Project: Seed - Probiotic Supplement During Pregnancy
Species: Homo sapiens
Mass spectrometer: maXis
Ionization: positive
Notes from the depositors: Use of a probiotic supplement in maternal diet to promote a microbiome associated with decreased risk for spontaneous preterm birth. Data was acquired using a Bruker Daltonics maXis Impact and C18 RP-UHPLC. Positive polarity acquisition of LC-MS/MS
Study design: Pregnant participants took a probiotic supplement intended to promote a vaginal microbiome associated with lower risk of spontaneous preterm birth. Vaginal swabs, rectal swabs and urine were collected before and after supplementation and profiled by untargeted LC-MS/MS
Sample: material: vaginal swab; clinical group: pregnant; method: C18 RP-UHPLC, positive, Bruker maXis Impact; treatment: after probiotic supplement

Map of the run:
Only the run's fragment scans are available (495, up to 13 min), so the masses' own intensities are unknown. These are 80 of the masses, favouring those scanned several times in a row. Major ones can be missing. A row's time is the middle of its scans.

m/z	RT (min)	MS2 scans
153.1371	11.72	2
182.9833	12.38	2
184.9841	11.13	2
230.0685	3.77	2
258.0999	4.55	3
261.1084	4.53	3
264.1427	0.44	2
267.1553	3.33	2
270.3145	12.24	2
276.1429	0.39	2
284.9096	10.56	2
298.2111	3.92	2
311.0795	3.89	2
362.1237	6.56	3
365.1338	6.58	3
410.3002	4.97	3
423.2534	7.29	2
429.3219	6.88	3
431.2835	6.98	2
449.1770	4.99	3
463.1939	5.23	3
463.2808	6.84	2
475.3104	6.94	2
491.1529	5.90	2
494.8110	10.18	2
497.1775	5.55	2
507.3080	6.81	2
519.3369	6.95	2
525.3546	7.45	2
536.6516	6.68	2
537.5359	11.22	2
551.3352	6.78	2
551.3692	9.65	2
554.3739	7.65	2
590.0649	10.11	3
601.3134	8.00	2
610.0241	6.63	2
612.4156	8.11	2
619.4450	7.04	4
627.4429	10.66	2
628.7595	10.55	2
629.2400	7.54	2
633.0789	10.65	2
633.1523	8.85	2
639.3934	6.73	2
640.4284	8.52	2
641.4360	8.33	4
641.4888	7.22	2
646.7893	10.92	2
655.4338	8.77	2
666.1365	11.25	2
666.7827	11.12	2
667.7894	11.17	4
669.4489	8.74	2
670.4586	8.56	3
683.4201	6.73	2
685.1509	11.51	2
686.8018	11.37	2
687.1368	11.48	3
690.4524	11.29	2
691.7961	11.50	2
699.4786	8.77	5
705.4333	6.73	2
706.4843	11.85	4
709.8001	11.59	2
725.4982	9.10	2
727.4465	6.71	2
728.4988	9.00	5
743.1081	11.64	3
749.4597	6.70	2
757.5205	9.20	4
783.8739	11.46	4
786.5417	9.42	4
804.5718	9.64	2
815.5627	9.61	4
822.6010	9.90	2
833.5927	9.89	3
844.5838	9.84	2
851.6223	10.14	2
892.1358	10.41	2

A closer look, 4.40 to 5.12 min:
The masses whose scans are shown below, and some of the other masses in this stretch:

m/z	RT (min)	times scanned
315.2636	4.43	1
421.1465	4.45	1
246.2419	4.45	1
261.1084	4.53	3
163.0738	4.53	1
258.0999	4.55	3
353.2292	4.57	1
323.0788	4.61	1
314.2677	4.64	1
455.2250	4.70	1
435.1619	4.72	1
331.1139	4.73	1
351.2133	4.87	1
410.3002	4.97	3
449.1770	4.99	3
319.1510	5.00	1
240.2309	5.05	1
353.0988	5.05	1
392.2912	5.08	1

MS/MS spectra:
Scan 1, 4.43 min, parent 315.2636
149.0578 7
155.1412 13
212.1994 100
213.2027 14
Tentatively 2-[3-(decanoylamino)propyl-dimethylazaniumyl]acetate, CCCCCCCCCC(=O)NCCC[N+](C)(C)CC(=O)[O-] (C17H34N2O3, [M+H]+).
Peaks:
212.1994: C13H26NO+ loss of C4H9NO2
Possible structures for C17H34N2O3 [M+H]+ (probability):
53% 2-[3-(decanoylamino)propyl-dimethylazaniumyl]acetate, CCCCCCCCCC(=O)NCCC[N+](C)(C)CC(=O)[O-]
47% none of these

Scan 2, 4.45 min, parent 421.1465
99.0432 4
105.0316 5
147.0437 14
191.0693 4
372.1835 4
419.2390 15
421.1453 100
C19H26NaO9+; most likely C19H26O9 as [M+Na]+. No structure assigned. This ion alone may not settle the call.
Peaks:
421.1453: precursor
105.0316: C5H6NaO+

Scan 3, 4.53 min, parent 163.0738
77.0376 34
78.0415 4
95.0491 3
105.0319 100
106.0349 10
Tentative composition C10H11O2+. A better scan would help confirm this.
Peaks:
105.0319: C7H5O+ loss of C3H6O
77.0376: C6H5+ loss of C4H6O2
Possible structures (probability):
25% Benzoylacetone, CC(=O)CC(=O)c1ccccc1 as [M+H]+
4% 2-hydroxypropyl benzoate, CC(O)COC(=O)c1ccccc1 as [M+H-H2O]+
3% Allyl benzoate, C=CCOC(=O)c1ccccc1 as [M+H]+
68% none of these

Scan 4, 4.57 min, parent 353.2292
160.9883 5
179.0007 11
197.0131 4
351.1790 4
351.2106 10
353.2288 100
Tentative composition C18H34NaO5+. A better scan would help confirm this.

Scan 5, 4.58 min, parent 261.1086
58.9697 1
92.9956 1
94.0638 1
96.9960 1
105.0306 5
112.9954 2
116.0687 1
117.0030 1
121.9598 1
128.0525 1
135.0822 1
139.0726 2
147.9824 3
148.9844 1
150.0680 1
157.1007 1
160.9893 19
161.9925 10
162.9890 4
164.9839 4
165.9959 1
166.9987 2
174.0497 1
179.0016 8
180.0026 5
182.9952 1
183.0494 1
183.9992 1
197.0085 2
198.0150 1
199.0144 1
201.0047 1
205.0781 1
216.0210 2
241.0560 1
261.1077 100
Likely calcium adduct ion: CaC10H23NO2S+.

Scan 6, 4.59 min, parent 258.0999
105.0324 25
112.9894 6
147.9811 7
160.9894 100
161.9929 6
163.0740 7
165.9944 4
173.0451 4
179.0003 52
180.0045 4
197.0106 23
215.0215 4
Likely metal adduct ion.

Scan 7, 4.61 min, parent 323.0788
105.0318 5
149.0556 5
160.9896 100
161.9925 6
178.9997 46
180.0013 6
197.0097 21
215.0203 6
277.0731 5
Likely metal adduct ion. A better scan would help confirm this.

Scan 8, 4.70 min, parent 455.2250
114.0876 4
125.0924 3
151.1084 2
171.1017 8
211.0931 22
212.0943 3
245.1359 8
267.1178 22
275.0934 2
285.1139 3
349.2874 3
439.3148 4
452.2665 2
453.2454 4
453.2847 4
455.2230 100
Tentative composition C21H36NaO9+.
Peaks:
455.2230: precursor
267.1178: C12H20NaO5+ loss of C9H16O4
211.0931: C9H16NaO4+
171.1017: C9H15O3+
151.1084: C8H16NaO+
125.0924: C6H14NaO+

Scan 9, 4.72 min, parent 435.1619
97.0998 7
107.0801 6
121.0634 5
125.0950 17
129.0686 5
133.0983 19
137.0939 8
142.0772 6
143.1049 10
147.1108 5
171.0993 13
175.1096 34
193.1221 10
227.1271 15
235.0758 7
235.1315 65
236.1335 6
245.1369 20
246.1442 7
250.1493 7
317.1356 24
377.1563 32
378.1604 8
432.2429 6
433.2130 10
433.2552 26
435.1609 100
Tentative composition C20H28NaO9+. A better scan would help confirm this.
Peaks:
435.1609: precursor
175.1096: C10H16NaO+
171.0993: C7H16NaO3+
137.0939: C7H14NaO+
97.0998: C7H13+

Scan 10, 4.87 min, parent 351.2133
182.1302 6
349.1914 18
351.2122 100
Tentative composition C18H32NaO5+. A better scan would help confirm this.

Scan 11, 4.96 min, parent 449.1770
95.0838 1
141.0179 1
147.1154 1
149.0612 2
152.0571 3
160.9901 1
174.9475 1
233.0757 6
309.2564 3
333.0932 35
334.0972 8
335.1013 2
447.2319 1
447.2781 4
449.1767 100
Tentative composition C21H30NaO9+. A better scan would help confirm this.
Peaks:
449.1767: precursor
333.0932: C15H18NaO7+ loss of C6H12O2
149.0612: C9H9O2+

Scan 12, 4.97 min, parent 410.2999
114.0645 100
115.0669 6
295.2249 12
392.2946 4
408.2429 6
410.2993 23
Tentative composition C22H40N3O4+. This ion alone may not settle the call.
Peaks:
410.2993: precursor
295.2249: C18H31O3+ loss of C4H9N3O
114.0645: C4H8N3O+

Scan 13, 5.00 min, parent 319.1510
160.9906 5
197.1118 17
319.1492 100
Ion formula C16H24NaO5+; adduct and structure open. A better scan would help confirm this.

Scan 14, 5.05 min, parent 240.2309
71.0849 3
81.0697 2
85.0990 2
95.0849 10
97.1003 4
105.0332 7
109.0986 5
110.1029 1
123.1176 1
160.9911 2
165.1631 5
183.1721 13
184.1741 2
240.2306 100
Tentative composition C15H30NO+.

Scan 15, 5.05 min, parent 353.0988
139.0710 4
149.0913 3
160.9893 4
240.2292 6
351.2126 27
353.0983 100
Tentative composition C18H18NaO6+. A better scan would help confirm this.

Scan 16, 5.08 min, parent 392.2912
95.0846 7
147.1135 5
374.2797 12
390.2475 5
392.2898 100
Ion formula C22H38N3O3+; adduct and structure open. A better scan would help confirm this.
Peaks:
392.2898: precursor
374.2797: C22H36N3O2+ loss of H2O
147.1135: C6H15N2O2+
95.0846: C7H11+
Possible structures for C22H37N3O3 [M+H]+ (probability):
7% CCCCCC1N=C2NC(CCCCCCCO)CC3CCC(=C1C(=O)O)N23 (in silico)
93% none of these

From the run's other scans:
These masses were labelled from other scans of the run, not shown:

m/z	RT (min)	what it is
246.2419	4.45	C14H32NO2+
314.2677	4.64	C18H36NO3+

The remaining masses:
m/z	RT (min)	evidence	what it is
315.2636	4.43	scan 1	tentatively 2-[3-(decanoylamino)propyl-dimethylazaniumyl]acetate, C17H34N2O3 [M+H]+, usually a lab contaminant
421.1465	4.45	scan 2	probably C19H26O9 [M+Na]+
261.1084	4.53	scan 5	probably a calcium adduct ion
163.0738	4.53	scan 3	tentatively C10H11O2+
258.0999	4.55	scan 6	probably a metal adduct ion
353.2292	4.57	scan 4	tentatively C18H34NaO5+
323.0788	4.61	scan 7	probably a metal adduct ion
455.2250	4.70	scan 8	tentatively C21H36NaO9+
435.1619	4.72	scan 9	tentatively C20H28NaO9+
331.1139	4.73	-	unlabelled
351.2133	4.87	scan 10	tentatively C18H32NaO5+
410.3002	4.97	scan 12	tentatively C22H40N3O4+
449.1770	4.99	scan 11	tentatively C21H30NaO9+
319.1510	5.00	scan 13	probably C16H24NaO5+
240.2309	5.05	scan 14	tentatively C15H30NO+
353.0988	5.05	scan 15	tentatively C18H18NaO6+
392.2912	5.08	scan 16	probably C22H38N3O3+